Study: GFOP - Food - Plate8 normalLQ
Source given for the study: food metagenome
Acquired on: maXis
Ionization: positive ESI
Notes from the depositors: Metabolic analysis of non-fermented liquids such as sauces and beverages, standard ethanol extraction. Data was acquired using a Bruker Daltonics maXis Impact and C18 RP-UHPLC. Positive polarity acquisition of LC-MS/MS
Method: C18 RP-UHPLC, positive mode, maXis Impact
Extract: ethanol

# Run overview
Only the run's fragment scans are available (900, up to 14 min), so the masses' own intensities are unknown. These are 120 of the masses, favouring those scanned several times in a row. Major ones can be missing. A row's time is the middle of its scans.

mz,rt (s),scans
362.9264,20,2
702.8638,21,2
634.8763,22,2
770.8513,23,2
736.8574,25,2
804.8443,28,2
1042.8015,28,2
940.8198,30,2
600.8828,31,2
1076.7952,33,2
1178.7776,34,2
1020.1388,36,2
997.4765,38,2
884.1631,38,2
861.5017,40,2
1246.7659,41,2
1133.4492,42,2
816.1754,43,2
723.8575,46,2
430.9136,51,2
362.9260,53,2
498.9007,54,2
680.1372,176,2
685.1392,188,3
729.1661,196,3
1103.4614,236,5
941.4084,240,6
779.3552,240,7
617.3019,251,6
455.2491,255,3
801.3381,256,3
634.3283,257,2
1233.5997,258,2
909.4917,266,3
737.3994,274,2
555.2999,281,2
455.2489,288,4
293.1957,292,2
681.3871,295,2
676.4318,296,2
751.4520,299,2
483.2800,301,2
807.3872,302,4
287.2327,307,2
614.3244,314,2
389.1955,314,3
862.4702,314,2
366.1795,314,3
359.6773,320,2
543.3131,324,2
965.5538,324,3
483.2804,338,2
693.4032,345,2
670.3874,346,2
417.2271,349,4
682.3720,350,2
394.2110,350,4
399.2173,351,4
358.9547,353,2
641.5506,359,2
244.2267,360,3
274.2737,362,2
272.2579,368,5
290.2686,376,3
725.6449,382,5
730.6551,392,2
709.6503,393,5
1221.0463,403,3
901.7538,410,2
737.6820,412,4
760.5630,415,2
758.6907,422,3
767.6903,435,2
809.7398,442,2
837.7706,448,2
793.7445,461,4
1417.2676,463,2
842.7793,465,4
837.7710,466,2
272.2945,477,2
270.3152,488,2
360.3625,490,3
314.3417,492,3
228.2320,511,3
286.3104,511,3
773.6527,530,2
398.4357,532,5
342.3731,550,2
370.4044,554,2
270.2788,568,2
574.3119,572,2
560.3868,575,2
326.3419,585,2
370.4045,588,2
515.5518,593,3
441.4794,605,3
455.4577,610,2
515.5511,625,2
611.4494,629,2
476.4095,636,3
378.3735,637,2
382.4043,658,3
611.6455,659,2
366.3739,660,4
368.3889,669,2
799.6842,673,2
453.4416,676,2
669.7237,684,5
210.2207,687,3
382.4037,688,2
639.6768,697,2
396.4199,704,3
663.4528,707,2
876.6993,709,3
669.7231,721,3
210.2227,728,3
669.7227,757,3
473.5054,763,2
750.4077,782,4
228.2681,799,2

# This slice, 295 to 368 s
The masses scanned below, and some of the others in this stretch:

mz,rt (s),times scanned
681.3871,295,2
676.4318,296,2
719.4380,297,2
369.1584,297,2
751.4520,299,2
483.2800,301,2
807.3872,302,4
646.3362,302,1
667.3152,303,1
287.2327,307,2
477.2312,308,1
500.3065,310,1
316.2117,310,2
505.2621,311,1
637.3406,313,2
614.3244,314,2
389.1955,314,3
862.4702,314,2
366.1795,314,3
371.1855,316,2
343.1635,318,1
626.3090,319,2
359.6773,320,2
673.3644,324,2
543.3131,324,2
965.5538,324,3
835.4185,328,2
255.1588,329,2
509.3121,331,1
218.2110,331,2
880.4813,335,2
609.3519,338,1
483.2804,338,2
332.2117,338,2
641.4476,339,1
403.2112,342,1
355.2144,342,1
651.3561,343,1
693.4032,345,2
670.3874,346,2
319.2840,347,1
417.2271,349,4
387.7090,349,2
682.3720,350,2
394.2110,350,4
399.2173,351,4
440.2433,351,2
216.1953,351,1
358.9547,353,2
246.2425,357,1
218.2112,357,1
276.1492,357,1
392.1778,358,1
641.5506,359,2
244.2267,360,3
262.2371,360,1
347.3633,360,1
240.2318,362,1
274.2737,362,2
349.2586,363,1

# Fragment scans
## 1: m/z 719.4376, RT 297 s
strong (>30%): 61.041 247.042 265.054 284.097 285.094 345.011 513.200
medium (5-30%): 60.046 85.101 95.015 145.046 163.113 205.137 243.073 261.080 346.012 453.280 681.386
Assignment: By mass alone: 85.101 C6H13+.

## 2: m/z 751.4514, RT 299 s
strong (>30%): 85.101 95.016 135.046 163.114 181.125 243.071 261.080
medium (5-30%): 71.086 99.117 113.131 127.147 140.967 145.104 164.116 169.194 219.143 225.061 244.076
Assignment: By mass alone: 169.194 C12H25+, 127.147 C9H19+, 113.131 C8H17+, 99.117 C7H15+, 85.101 C6H13+.

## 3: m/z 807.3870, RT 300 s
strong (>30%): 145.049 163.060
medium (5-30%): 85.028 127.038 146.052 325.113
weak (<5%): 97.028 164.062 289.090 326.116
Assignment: Best ion formula, uncertain: C34H63O21+.
Peak formulas, by exact mass: 163.060: C6H11O5+; 145.049: C6H9O4+; 127.038: C6H7O3+; 97.028: C5H5O2+; 85.028: C4H5O2+

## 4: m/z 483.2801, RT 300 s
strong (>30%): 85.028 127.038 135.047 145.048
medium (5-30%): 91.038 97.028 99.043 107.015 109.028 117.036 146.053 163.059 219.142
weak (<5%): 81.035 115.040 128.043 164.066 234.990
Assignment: Composition C22H43O11+; not identified further.
Peak formulas, by exact mass: 163.059: C6H11O5+; 145.048: C6H9O4+; 127.038: C6H7O3+; 109.028: C6H5O2+; 99.043: C5H7O2+; 97.028: C5H5O2+; 91.038: C3H7O3+; 85.028: C4H5O2+

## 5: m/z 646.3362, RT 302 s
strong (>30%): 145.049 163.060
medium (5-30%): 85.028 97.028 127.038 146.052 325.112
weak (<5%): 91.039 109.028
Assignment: By mass alone: 97.028 C5H5O2+, 85.028 C4H5O2+. Formula candidates: C38H48NO8+ 0.17.

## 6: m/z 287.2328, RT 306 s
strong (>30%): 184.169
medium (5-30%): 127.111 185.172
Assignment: [M+H]+ of C15H30N2O3, probably carboxymethyl-dimethyl-[3-(octanoylamino)propyl]azanium, CCCCCCCC(=O)NCCC[N+](C)(C)CC(=O)[O-].
Candidates for C15H30N2O3 [M+H]+, with the chance of each: 0.82 carboxymethyl-dimethyl-[3-(octanoylamino)propyl]azanium, CCCCCCCC(=O)NCCC[N+](C)(C)CC(=O)[O-]; 0.18 not listed
Peak formulas, by exact mass: 184.169: C11H22NO+ (piece *CCCNC(=O)CCCCCCC); 127.111: C8H15O+ (piece *C(=O)CCCCCCC)

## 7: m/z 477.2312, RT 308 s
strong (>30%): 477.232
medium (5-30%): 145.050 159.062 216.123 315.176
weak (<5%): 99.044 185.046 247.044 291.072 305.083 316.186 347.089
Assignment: Precursor loses C6H10O5 to 315.176. By mass alone: 99.044 C5H7O2+.

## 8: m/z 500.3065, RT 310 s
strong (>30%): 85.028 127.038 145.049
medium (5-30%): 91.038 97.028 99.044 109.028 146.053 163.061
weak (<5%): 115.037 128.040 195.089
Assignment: C22H46NO11+; most likely C22H42O11 as [M+NH4]+. No structure assigned.
Candidates for C22H42O11 [M+NH4]+, with the chance of each: 0.09 decyl beta-maltopyranoside, CCCCCCCCCCOC1OC(CO)C(OC2OC(CO)C(O)C(O)C2O)C(O)C1O; 0.07 CCCCCCCCCCOC1OC(CO)C(O)C(O)C1OC1OC(CO)C(O)C(O)C1O; 0.84 not listed
Peak formulas, by exact mass: 163.061: C9H9NO2+•; 145.049: C6H9O4+; 127.038: C6H7O3+; 109.028: C6H5O2+; 99.044: C5H7O2+; 97.028: C5H5O2+; 91.038: C3H7O3+; 85.028: C4H5O2+

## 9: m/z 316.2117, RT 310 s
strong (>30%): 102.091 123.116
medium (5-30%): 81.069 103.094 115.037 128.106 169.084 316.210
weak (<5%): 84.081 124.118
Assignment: C16H30NO5+; most likely C16H29NO5 as [M+H]+. No structure assigned.
Candidates for C16H29NO5 [M+H]+, with the chance of each: 0.11 COC(=O)CCC(=O)OCCN1C(C)(C)CC(O)CC1(C)C; 0.03 CC1(C)CC(OC(=O)CCCC(=O)O)CC(C)(C)N1CCO (in silico); 0.03 COC(=O)CCC(=O)OC1CC(C)(C)N(CCO)C(C)(C)C1 (in silico); 0.83 not listed
Peak formulas, by exact mass: 316.210: precursor; 128.106: C7H14NO+ loss of C9H16O4; 123.116: C9H15+ loss of C7H15NO5; 102.091: C5H12NO+; 84.081: C5H10N+; 81.069: C6H9+

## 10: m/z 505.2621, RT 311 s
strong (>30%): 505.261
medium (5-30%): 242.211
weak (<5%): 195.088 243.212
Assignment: Comes out with scan 8, and together they fit one molecule, C22H42O11, as [M+NH4]+ there and [M+Na]+ here. So this ion is probably C22H42NaO11+.

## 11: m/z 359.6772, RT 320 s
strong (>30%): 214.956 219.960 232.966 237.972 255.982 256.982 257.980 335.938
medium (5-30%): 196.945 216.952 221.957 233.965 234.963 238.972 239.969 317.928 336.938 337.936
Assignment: Likely inorganic or metal-containing ion.

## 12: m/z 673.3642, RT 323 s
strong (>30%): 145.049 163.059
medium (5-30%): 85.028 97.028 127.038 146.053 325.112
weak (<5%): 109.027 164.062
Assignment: Composition C30H57O16+; not identified further.
Peak formulas, by exact mass: 325.112: C12H21O10+; 163.059: C6H11O5+; 145.049: C6H9O4+; 127.038: C6H7O3+; 97.028: C5H5O2+; 85.028: C4H5O2+

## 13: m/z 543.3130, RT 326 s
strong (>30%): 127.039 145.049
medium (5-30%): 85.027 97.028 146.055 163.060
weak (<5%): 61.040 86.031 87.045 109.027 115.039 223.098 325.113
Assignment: By mass alone: 127.039 C6H7O3+, 97.028 C5H5O2+, 85.027 C4H5O2+.

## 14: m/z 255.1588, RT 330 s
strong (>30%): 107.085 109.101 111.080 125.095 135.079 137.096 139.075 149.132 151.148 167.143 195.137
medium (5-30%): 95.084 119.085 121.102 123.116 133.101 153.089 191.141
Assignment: Composition C14H23O4+; not identified further.
Peak formulas, by exact mass: 195.137: C12H19O2+ loss of C2H4O2; 167.143: C11H19O+ loss of C3H4O3; 151.148: C11H19+ loss of C3H4O4; 149.132: C11H17+ loss of C3H6O4; 139.075: C8H11O2+ loss of C6H12O2; 137.096: C9H13O+ loss of C5H10O3; 135.079: C9H11O+ loss of C5H12O3; 133.101: C10H13+ loss of C4H10O4; 125.095: C8H13O+ loss of C6H10O3; 123.116: C9H15+ loss of C5H8O4; 119.085: C9H11+ loss of C5H12O4; 111.080: C7H11O+ loss of C7H12O3; 109.101: C8H13+ loss of C6H10O4; 107.085: C8H11+ loss of C6H12O4; 95.084: C7H11+ loss of C7H12O4

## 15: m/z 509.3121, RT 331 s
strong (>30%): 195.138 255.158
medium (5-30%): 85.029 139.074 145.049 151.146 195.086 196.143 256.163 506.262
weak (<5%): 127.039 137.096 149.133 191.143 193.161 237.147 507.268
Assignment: Best ion formula, uncertain: C28H45O8+.
Peak formulas, by exact mass: 255.158: C14H23O4+; 195.138: C12H19O2+; 195.086: C7H15O6+; 151.146: C11H19+; 145.049: C6H9O4+; 139.074: C8H11O2+; 127.039: C6H7O3+; 85.029: C4H5O2+

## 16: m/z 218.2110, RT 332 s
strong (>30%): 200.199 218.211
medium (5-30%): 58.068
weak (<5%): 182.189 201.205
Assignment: C12H28NO2+; most likely C12H27NO2 as [M+H]+. No structure assigned.
Peak formulas, by exact mass: 218.211: precursor; 200.199: C12H26NO+ loss of H2O; 182.189: C12H24N+ loss of 2 H2O

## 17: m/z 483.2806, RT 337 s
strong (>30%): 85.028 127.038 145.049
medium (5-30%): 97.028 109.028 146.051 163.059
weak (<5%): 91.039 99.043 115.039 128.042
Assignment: Composition C22H43O11+; not identified further. Likely class: Fatty Acyls.
Peak formulas, by exact mass: 163.059: C6H11O5+; 145.049: C6H9O4+; 127.038: C6H7O3+; 109.028: C6H5O2+; 97.028: C5H5O2+; 91.039: C3H7O3+; 85.028: C4H5O2+

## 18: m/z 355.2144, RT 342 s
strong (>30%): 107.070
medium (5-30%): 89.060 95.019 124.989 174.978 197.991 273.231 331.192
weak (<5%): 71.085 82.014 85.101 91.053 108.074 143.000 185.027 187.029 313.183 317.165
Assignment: Best ion formula, uncertain: C16H35O6S+.
Candidates for C16H34O6S [M+H]+, with the chance of each: 0.46 2-(2-dodecoxyethoxy)ethyl hydrogen sulfate, CCCCCCCCCCCCOCCOCCOS(=O)(=O)O; 0.04 dodecyl 2-(2-hydroxyethoxy)ethyl sulfate, CCCCCCCCCCCCOS(=O)(=O)OCCOCCO; 0.50 not listed
Peak formulas, by exact mass: 124.989: C2H5O4S+; 107.070: C4H11O3+; 91.053: C7H7+; 89.060: C4H9O2+

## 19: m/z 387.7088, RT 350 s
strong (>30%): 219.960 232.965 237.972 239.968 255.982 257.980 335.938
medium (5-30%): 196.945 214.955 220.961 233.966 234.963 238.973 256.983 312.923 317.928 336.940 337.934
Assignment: Likely inorganic or metal-containing ion.

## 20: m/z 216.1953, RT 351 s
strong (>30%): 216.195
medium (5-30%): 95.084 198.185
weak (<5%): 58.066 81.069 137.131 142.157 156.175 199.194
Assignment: Composition C12H26NO2+; not identified further.
Peak formulas, by exact mass: 216.195: precursor; 198.185: C12H24NO+ loss of H2O; 137.131: C10H17+; 95.084: C7H11+; 81.069: C6H9+

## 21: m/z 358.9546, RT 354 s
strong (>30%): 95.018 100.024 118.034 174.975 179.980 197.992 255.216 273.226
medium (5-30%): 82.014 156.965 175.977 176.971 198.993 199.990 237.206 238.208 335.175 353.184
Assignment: Not annotated.

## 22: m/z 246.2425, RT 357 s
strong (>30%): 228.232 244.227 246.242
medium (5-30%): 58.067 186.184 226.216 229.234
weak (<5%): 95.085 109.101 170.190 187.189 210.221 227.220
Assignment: C14H32NO2+; most likely C14H31NO2 as [M+H]+. No structure assigned.

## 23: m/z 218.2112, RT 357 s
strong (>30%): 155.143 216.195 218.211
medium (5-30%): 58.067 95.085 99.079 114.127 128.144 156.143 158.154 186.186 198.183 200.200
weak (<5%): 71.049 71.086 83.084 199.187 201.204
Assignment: Composition C12H28NO2+; not identified further.
Peak formulas, by exact mass: 218.211: precursor; 200.200: C12H26NO+ loss of H2O; 155.143: C10H19O+; 128.144: C8H18N+ loss of C4H10O2; 114.127: C7H16N+ loss of C5H12O2; 99.079: C6H11O+; 95.085: C7H11+; 71.086: C5H11+ loss of C7H17NO2; 71.049: C4H7O+

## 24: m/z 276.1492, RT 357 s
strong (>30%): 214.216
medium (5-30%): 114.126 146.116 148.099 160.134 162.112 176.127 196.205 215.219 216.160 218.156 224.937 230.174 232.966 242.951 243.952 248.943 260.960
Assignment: No annotation.

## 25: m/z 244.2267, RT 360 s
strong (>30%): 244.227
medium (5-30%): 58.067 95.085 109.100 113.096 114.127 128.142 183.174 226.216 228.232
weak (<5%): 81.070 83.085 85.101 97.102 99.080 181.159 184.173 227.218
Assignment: Composition C14H30NO2+; not identified further.
Peak formulas, by exact mass: 244.227: precursor; 226.216: C14H28NO+ loss of H2O; 183.174: C12H23O+ loss of C2H7NO; 181.159: C12H21O+; 128.142: C8H18N+ loss of C6H12O2; 114.127: C7H16N+ loss of C7H14O2; 113.096: C7H13O+ loss of C7H17NO; 109.100: C8H13+; 99.080: C6H11O+ loss of C8H19NO; 97.102: C7H13+ loss of C7H17NO2; 95.085: C7H11+; 85.101: C6H13+ loss of C8H17NO2; 83.085: C6H11+ loss of C8H19NO2; 81.070: C6H9+

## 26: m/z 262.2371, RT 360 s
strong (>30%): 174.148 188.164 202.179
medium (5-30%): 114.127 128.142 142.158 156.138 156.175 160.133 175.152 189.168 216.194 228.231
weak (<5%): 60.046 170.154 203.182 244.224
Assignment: Best ion formula, uncertain: C14H32NO3+.
Peak formulas, by exact mass: 216.194: C12H26NO2+ loss of C2H6O; 202.179: C11H24NO2+ loss of C3H8O; 188.164: C10H22NO2+ loss of C4H10O; 174.148: C9H20NO2+ loss of C5H12O; 160.133: C8H18NO2+ loss of C6H14O; 156.175: C10H22N+ loss of C4H10O3; 142.158: C9H20N+ loss of C5H12O3; 128.142: C8H18N+ loss of C6H14O3; 114.127: C7H16N+ loss of C7H16O3

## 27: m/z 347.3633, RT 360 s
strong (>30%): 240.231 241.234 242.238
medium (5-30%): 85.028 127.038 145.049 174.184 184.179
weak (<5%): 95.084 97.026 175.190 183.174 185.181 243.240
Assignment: By mass alone: 174.184 C10H24NO+, 85.028 C4H5O2+.

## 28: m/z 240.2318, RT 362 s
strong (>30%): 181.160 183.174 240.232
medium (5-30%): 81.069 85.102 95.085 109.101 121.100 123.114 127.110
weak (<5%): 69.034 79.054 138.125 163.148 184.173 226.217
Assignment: Best ion formula, uncertain: C15H30NO+.
Peak formulas, by exact mass: 240.232: precursor; 226.217: C14H28NO+ loss of CH2; 183.174: C12H23O+ loss of C3H7N; 163.148: C12H19+; 127.110: C8H15O+ loss of C7H15N; 121.100: C9H13+; 109.101: C8H13+ loss of C7H17NO; 95.085: C7H11+ loss of C8H19NO; 85.102: C6H13+ loss of C9H17NO; 81.069: C6H9+ loss of C9H21NO; 79.054: C6H7+; 69.034: C4H5O+ loss of C11H25N

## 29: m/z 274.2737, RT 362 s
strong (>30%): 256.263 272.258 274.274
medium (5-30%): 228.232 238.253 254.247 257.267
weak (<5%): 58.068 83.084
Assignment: C16H36NO2+; most likely C16H35NO2 as [M+H]+. No structure assigned.
Candidates for C16H35NO2 [M+H]+, with the chance of each: 0.05 14-(2-hydroxyethylamino)tetradecan-1-ol, OCCCCCCCCCCCCCCNCCO; 0.05 OCCCCCCCCCCCCCNCCCO (in silico); 0.90 not listed
Peak formulas, by exact mass: 274.274: precursor; 256.263: C16H34NO+ loss of H2O; 228.232: C14H30NO+ loss of C2H6O

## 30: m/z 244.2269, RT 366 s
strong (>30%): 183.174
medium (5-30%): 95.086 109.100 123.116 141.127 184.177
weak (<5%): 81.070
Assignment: Composition C14H30NO2+; not identified further.
Peak formulas, by exact mass: 183.174: C12H23O+ loss of C2H7NO; 141.127: C9H17O+ loss of C5H13NO; 123.116: C9H15+; 109.100: C8H13+; 95.086: C7H11+; 81.070: C6H9+

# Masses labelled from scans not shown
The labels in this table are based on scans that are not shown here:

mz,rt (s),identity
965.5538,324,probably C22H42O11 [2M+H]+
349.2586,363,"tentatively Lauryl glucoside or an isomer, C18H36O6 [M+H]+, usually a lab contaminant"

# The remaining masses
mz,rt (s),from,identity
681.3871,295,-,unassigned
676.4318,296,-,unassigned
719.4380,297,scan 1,unassigned
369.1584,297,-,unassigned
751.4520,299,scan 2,unassigned
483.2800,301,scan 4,C22H43O11+
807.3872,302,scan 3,tentatively C34H63O21+
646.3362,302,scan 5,unassigned
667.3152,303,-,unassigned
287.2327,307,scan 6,"likely carboxymethyl-dimethyl-[3-(octanoylamino)propyl]azanium, C15H30N2O3 [M+H]+, usually a lab contaminant"
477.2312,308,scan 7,unassigned
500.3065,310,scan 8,probably C22H42O11 [M+NH4]+
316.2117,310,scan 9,probably C16H29NO5 [M+H]+
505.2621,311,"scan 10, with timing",probably [M+Na]+ of the molecule that gives 500.3065 (C22H42O11)
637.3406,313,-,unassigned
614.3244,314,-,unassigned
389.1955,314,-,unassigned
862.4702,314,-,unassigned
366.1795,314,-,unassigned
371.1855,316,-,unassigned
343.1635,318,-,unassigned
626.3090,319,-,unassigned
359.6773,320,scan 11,probably an inorganic or metal-containing ion
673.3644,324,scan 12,C30H57O16+
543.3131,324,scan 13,unassigned
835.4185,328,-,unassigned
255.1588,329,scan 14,C14H23O4+
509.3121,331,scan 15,tentatively C28H45O8+
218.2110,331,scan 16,probably C12H27NO2 [M+H]+
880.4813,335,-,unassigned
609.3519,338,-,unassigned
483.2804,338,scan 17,C22H43O11+
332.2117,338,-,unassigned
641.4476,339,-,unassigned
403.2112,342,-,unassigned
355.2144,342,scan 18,tentatively C16H35O6S+
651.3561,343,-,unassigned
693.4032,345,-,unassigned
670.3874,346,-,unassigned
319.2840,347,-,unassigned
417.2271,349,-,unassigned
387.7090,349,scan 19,probably an inorganic or metal-containing ion
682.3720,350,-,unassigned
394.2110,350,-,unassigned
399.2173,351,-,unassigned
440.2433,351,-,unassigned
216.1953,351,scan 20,C12H26NO2+
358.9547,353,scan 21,unassigned
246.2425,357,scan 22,probably C14H31NO2 [M+H]+
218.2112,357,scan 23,C12H28NO2+
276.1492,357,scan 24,unassigned
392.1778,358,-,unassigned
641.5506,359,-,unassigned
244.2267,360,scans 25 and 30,C14H30NO2+
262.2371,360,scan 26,tentatively C14H32NO3+
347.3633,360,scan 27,unassigned
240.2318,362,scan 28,tentatively C15H30NO+
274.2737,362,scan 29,probably C16H35NO2 [M+H]+

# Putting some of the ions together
- At 310 s, 2 masses probably come from one molecule, C22H42O11: 500.3065 [M+NH4]+ and 505.2621 [M+Na]+.